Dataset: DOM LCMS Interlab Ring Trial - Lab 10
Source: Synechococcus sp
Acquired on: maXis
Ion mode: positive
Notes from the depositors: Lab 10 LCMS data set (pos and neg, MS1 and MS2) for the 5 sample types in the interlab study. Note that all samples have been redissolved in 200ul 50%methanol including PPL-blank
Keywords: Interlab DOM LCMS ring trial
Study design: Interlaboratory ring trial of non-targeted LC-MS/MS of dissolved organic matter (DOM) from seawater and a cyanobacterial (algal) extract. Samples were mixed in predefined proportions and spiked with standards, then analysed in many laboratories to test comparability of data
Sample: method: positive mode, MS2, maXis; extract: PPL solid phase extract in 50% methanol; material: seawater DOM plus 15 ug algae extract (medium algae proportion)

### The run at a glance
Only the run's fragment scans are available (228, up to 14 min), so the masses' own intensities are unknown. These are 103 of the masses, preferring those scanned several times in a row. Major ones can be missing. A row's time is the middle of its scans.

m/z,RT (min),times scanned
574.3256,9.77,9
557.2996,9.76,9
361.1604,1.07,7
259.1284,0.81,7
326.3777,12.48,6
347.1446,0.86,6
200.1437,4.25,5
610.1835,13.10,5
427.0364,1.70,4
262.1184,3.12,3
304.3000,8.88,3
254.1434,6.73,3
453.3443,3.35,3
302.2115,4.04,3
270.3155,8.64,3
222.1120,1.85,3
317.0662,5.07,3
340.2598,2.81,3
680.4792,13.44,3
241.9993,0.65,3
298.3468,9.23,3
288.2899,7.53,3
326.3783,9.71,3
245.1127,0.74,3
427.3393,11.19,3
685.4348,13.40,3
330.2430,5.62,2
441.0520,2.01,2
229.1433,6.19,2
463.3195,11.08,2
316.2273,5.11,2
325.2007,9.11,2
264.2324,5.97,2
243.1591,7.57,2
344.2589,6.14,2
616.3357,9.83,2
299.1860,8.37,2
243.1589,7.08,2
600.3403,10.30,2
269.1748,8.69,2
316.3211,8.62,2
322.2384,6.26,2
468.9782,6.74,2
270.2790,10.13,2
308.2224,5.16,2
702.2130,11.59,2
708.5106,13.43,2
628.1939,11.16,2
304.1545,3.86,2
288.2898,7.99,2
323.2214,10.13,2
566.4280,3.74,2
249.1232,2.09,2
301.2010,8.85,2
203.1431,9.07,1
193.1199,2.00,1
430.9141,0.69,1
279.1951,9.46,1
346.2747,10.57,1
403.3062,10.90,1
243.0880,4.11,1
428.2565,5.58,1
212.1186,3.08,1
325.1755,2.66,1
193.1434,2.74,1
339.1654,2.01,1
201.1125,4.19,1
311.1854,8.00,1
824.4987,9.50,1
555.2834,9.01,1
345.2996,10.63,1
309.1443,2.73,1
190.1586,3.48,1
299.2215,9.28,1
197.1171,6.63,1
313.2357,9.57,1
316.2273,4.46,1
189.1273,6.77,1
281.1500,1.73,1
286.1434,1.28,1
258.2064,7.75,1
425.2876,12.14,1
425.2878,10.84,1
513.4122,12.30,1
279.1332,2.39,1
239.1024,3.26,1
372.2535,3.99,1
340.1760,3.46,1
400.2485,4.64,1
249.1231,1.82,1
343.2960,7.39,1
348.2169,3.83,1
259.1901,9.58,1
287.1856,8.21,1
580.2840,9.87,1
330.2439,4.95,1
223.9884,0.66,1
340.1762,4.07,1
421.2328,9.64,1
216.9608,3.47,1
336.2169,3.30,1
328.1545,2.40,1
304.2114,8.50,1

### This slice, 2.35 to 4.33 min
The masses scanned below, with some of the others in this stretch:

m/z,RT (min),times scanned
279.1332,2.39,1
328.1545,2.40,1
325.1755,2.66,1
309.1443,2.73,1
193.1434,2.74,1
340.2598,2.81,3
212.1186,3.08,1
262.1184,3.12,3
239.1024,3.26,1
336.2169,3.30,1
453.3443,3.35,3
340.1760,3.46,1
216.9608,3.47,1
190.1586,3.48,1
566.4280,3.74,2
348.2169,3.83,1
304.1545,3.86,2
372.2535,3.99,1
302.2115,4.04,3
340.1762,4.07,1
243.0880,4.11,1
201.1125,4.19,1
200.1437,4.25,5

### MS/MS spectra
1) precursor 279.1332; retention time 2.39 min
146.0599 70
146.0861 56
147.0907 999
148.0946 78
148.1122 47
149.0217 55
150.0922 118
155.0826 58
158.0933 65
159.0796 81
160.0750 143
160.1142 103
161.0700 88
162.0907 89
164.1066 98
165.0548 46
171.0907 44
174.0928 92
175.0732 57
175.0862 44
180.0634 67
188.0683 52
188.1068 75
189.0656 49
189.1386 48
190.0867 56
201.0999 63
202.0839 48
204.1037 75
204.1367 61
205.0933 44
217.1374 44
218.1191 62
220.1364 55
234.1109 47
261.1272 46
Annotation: Ion formula probably C14H19N2O4+.
Annotated peaks:
234.1109 C13H16NO3+ (CH3NO lost)
204.1367 C13H18NO+ (CHNO3 lost)
189.1386 C12H17N2+ (C2H2O4 lost)
189.0656 C10H9N2O2+ (C4H10O2 lost)
188.1068 C12H14NO+ (C2H5NO3 lost)
175.0862 C10H11N2O+ (C4H8O3 lost)
171.0907 C11H11N2+ (C3H8O4 lost)
165.0548 C9H9O3+ (C5H10N2O lost)
164.1066 C10H14NO+ (C4H5NO3 lost)
162.0907 C10H12NO+ (C4H7NO3 lost)
161.0700 C9H9N2O+ (C5H10O3 lost)
160.0750 C10H10NO+ (C4H9NO3 lost)
159.0796 C11H11O+ (C3H8N2O3 lost)
148.1122 C10H14N+ (C4H5NO4 lost)
147.0907 C9H11N2+ (C5H8O4 lost)
146.0599 C9H8NO+ (C5H11NO3 lost)
Structure candidates for C14H18N2O4 [M+H]+, most likely first:
alpha-ribazole, Cc1cc2ncn(C3OC(CO)C(O)C3O)c2cc1C (47%)
not listed (53%)

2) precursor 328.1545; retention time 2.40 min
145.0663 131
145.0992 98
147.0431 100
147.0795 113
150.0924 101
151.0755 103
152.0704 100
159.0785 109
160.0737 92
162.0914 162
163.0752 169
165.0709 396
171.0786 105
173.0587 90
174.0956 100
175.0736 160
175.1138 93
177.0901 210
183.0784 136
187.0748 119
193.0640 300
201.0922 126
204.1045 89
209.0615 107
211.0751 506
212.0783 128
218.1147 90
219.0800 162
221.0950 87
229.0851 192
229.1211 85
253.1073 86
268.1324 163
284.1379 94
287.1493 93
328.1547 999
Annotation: [M+H]+ of C19H21NO4; probably 6-Monoacetylmorphine, CC(=O)OC1C=CC2C3Cc4ccc(O)c5c4C2(CCN3C)C1O5 or a near isomer.
Annotated peaks:
328.1547 C19H22NO4+ precursor
287.1493 C17H21NO3+•
268.1324 C17H18NO2+ (C2H4O2 lost)
229.1211 C15H17O2+ (C4H5NO2 lost)
229.0851 C14H13O3+ (C5H9NO lost)
221.0950 C16H13O+ (C3H9NO3 lost)
219.0800 C16H11O+
211.0751 C14H11O2+ (C5H11NO2 lost)
193.0640 C14H9O+ (C5H13NO3 lost)
187.0748 C12H11O2+ (C7H11NO2 lost)
177.0901 C11H13O2+ (C8H9NO2 lost)
173.0587 C11H9O2+ (C8H13NO2 lost)
163.0752 C10H11O2+ (C9H11NO2 lost)
162.0914 C10H12NO+ (C9H10O3 lost)
152.0704 C8H10NO2+ (C11H12O2 lost)
151.0755 C9H11O2+ (C10H11NO2 lost)
147.0795 C10H11O+ (C9H11NO3 lost)
147.0431 C9H7O2+ (C10H15NO2 lost)
Structure candidates for C19H21NO4 [M+H]+, most likely first:
6-Monoacetylmorphine, CC(=O)OC1C=CC2C3Cc4ccc(O)c5c4C2(CCN3C)C1O5 (35%)
3-Monoacetylmorphine, CC(=O)Oc1ccc2c3c1OC1C(O)C=CC4C(C2)N(C)CCC341 (24%)
not listed (41%)

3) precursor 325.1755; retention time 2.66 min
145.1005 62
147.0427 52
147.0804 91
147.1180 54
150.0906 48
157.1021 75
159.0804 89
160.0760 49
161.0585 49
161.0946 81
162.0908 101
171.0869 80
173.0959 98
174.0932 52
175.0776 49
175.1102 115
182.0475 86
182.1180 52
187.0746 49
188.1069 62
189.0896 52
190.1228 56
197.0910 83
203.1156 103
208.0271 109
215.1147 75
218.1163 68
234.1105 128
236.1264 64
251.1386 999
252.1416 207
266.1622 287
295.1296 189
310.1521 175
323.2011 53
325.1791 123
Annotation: Likely calcium adduct ion: CaC10H29N4O5+.

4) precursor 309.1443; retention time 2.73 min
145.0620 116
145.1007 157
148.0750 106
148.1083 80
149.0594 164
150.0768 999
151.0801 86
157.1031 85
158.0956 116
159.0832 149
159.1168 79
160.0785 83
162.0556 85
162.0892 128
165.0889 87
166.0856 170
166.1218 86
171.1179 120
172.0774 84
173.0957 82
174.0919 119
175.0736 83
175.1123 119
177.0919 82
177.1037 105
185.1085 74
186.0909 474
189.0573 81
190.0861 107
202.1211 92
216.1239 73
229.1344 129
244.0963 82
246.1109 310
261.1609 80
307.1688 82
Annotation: Fragments with one fitting formula: 159.1168 C12H15+, 158.0956 C11H12N+, 145.1007 C11H13+.

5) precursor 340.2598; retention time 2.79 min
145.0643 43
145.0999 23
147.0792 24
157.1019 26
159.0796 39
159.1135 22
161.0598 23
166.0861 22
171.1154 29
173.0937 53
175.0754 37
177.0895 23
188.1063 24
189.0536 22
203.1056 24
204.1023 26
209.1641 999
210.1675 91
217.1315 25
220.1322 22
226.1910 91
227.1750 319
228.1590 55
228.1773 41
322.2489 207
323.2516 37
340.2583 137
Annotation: [M+H]+ of C18H33N3O3; best candidate, uncertain: O=C1CCCCCNC(=O)CCCCCNC(=O)CCCCCN1.
Annotated peaks:
340.2583 C18H34N3O3+ precursor
322.2489 C18H32N3O2+ (H2O lost)
228.1590 C12H22NO3+ (C6H12N2 lost)
227.1750 C12H23N2O2+ (C6H11NO lost)
226.1910 C12H24N3O+ (C6H10O2 lost)
209.1641 C12H21N2O+ (C6H13NO2 lost)
145.0643 C10H9O+
Structure candidates for C18H33N3O3 [M+H]+, most likely first:
O=C1CCCCCNC(=O)CCCCCNC(=O)CCCCCN1 (61%)
not listed (39%)

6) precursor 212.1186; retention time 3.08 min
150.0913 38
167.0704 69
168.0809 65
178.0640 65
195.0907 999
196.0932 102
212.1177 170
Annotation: Ion C13H14N3+, likely [M+H]+ of C13H13N3; structure open.
Annotated peaks:
212.1177 C13H14N3+ precursor
195.0907 C13H11N2+ (NH3 lost)
168.0809 C12H10N+ (CH4N2 lost)
Structure candidates for C13H13N3 [M+H]+, most likely first:
Trp-P-1, Cc1c(N)nc(C)c2c1[nH]c1ccccc12 (12%)
1,1-diphenylguanidine, N=C(N)N(c1ccccc1)c1ccccc1 (5%)
not listed (83%)

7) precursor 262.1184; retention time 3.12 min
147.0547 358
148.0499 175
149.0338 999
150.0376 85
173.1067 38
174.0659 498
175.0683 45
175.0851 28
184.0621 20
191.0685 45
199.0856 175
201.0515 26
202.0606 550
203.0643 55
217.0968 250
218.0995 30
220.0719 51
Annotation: [M+H]+, C13H15N3O3, CC(C)C1(C)N=C(c2ncccc2C(=O)O)NC1=O, Imazapyr [level 2].
Annotated peaks:
220.0719 C10H10N3O3+ (C3H6 lost)
217.0968 C12H13N2O2+ (CH3NO lost)
202.0606 C10H8N3O2+ (C3H8O lost)
199.0856 C12H11N2O+ (CH5NO2 lost)
175.0851 C10H11N2O+ (C3H5NO2 lost)
174.0659 C9H8N3O+ (C4H8O2 lost)
173.1067 C11H13N2+ (C2H3NO3 lost)
149.0338 C7H5N2O2+ (C6H11NO lost)
148.0499 C7H6N3O+ (C6H10O2 lost)
147.0547 C8H7N2O+ (C5H9NO2 lost)

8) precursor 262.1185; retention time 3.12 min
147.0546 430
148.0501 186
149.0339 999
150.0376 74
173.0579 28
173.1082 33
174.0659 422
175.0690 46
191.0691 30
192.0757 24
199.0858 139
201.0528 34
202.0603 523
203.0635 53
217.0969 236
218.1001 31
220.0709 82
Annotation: Neutral formula C13H15N3O3 ([M+H]+); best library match Imazapyr, SMILES CC(C)C1(C)N=C(c2ncccc2C(=O)O)NC1=O.
Annotated peaks:
220.0709 C10H10N3O3+ (C3H6 lost)
217.0969 C12H13N2O2+ (CH3NO lost)
202.0603 C10H8N3O2+ (C3H8O lost)
199.0858 C12H11N2O+ (CH5NO2 lost)
192.0757 C9H10N3O2+ (C4H6O lost)
191.0691 C11H11O3+ (C2H5N3 lost)
174.0659 C9H8N3O+ (C4H8O2 lost)
149.0339 C7H5N2O2+ (C6H11NO lost)
148.0501 C7H6N3O+ (C6H10O2 lost)
147.0546 C8H7N2O+ (C5H9NO2 lost)

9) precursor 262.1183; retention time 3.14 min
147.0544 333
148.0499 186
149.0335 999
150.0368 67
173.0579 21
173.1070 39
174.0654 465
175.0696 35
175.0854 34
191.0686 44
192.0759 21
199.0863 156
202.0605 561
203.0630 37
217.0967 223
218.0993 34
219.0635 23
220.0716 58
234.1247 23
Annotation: Neutral formula C13H15N3O3 ([M+H]+); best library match Imazapyr, SMILES CC(C)C1(C)N=C(c2ncccc2C(=O)O)NC1=O.
Annotated peaks:
220.0716 C10H10N3O3+ (C3H6 lost)
217.0967 C12H13N2O2+ (CH3NO lost)
202.0605 C10H8N3O2+ (C3H8O lost)
199.0863 C12H11N2O+ (CH5NO2 lost)
192.0759 C9H10N3O2+ (C4H6O lost)
175.0854 C10H11N2O+ (C3H5NO2 lost)
174.0654 C9H8N3O+ (C4H8O2 lost)
173.1070 C11H13N2+ (C2H3NO3 lost)
149.0335 C7H5N2O2+ (C6H11NO lost)
148.0499 C7H6N3O+ (C6H10O2 lost)
147.0544 C8H7N2O+ (C5H9NO2 lost)

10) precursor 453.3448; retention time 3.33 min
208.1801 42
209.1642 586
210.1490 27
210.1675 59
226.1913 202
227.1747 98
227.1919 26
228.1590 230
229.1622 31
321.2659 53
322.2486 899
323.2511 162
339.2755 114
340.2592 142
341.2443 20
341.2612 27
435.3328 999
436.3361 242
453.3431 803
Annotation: Ion formula C24H45N4O4+; adduct and structure open. Class: Lactams.
Annotated peaks:
453.3431 C24H45N4O4+ precursor
435.3328 C24H43N4O3+ (H2O lost)
340.2592 C18H34N3O3+ (C6H11NO lost)
322.2486 C18H32N3O2+ (C6H13NO2 lost)
228.1590 C12H22NO3+
227.1747 C12H23N2O2+
226.1913 C12H24N3O+
209.1642 C12H21N2O+
208.1801 C12H22N3+

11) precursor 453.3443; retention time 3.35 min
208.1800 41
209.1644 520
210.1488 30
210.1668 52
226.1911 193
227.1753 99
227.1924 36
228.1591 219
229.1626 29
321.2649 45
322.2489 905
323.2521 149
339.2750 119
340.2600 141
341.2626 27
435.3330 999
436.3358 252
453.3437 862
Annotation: Ion formula C24H45N4O4+; adduct and structure open.
Annotated peaks:
453.3437 C24H45N4O4+ precursor
435.3330 C24H43N4O3+ (H2O lost)
339.2750 C18H35N4O2+ (C6H10O2 lost)
228.1591 C12H22NO3+
227.1753 C12H23N2O2+
226.1911 C12H24N3O+
209.1644 C12H21N2O+
208.1800 C12H22N3+

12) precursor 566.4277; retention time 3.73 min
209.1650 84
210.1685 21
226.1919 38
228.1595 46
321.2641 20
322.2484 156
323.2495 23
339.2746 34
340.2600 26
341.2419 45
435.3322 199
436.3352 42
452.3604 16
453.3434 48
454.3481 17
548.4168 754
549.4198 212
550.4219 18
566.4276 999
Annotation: Ion C30H56N5O5+, likely [M+H]+ of C30H55N5O5; structure open.
Annotated peaks:
566.4276 C30H56N5O5+ precursor
548.4168 C30H54N5O4+ (H2O lost)
435.3322 C24H43N4O3+ (C6H13NO2 lost)
341.2419 C18H33N2O4+
339.2746 C18H35N4O2+
322.2484 C18H32N3O2+
228.1595 C12H22NO3+
209.1650 C12H21N2O+
Structure candidates for C30H55N5O5 [M+H]+, most likely first:
O=C1CCCCCNC(=O)CCCCCNC(=O)CCCCCNC(=O)CCCCCNC(=O)CCCCCN1 (45%)
not listed (55%)

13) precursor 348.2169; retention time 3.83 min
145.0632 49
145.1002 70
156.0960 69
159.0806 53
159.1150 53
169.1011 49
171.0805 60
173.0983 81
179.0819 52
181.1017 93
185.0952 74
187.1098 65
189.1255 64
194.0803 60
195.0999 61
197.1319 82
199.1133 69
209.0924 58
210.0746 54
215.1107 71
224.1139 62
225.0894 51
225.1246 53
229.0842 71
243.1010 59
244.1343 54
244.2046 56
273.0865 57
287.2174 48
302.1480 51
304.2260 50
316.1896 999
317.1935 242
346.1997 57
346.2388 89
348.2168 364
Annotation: Ion C20H30NO4+, likely [M+H]+ of C20H29NO4; structure open.
Annotated peaks:
348.2168 C20H30NO4+ precursor
316.1896 C19H26NO3+ (CH4O lost)
304.2260 C19H30NO2+ (CO2 lost)
244.2046 C17H26N+ (C3H4O4 lost)
210.0746 C10H12NO4+ (C10H18 lost)
197.1319 C15H17+ (C5H13NO4 lost)
194.0803 C10H12NO3+ (C10H18O lost)
185.0952 C13H13O+ (C7H17NO3 lost)
171.0805 C12H11O+ (C8H19NO3 lost)
169.1011 C13H13+ (C7H17NO4 lost)
159.0806 C11H11O+ (C9H19NO3 lost)
145.1002 C11H13+

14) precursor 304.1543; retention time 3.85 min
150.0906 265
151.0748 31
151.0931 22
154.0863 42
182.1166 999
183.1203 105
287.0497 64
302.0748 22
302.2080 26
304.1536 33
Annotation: Likely Cocaine, COC(=O)C1C(OC(=O)c2ccccc2)CC2CCC1N2C (C17H21NO4, [M+H]+).
Annotated peaks:
304.1536 C17H22NO4+ precursor
182.1166 C10H16NO2+ (C7H6O2 lost)
154.0863 C8H12NO2+ (C9H10O2 lost)
150.0906 C9H12NO+ (C8H10O3 lost)
Structure candidates for C17H21NO4 [M+H]+, most likely first:
Cocaine, COC(=O)C1C(OC(=O)c2ccccc2)CC2CCC1N2C (78%)
COC(=O)C1(OC(=O)c2ccccc2)CC2CCC(C1)N2C (4%)
not listed (18%)

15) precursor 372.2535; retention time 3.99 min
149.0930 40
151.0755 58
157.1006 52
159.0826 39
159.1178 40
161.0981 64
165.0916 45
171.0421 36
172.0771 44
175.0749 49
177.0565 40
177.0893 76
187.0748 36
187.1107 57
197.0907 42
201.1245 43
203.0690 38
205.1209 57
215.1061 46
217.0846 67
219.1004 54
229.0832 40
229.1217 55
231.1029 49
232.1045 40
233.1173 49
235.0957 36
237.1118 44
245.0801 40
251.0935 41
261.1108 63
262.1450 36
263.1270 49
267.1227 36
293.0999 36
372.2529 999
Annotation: Ion formula probably C23H34NO3+.

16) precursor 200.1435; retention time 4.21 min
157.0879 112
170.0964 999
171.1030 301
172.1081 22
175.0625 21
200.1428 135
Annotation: Ion C14H18N+, likely [M+H]+ of C14H17N; structure open.
Annotated peaks:
200.1428 C14H18N+ precursor
171.1030 C12H13N+•
170.0964 C12H12N+ (C2H6 lost)
157.0879 C11H11N+•

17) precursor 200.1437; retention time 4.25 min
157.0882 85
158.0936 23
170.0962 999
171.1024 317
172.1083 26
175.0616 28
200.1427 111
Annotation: Ion C14H18N+, likely [M+H]+ of C14H17N; structure open.
Annotated peaks:
200.1427 C14H18N+ precursor
170.0962 C12H12N+ (C2H6 lost)

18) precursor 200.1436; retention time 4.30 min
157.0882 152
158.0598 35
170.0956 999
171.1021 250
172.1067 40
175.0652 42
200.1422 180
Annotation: Ion C14H18N+, likely [M+H]+ of C14H17N; structure open.
Annotated peaks:
200.1422 C14H18N+ precursor
170.0956 C12H12N+ (C2H6 lost)
157.0882 C11H11N+•

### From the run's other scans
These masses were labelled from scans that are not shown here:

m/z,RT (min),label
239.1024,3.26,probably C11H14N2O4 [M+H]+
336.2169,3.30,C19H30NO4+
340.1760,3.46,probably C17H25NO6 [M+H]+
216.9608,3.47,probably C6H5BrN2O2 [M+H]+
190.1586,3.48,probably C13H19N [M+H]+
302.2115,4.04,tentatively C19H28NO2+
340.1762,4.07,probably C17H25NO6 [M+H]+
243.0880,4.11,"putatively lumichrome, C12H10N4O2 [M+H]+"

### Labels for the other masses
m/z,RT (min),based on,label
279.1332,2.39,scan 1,tentatively C14H19N2O4+
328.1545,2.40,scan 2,"likely 6-Monoacetylmorphine or an isomer, C19H21NO4 [M+H]+"
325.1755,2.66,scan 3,probably a calcium adduct ion
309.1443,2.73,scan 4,no label
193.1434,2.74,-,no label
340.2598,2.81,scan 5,"tentatively O=C1CCCCCNC(=O)CCCCCNC(=O)CCCCCN1, C18H33N3O3 [M+H]+, usually a lab contaminant"
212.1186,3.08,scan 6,probably C13H13N3 [M+H]+
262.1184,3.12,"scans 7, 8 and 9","putatively Imazapyr, C13H15N3O3 [M+H]+"
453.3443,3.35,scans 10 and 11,C24H45N4O4+
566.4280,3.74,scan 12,probably C30H55N5O5 [M+H]+
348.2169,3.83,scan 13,probably C20H29NO4 [M+H]+
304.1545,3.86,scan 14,"likely Cocaine, C17H21NO4 [M+H]+"
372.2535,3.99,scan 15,tentatively C23H34NO3+
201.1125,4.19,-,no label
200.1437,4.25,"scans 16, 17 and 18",probably C14H17N [M+H]+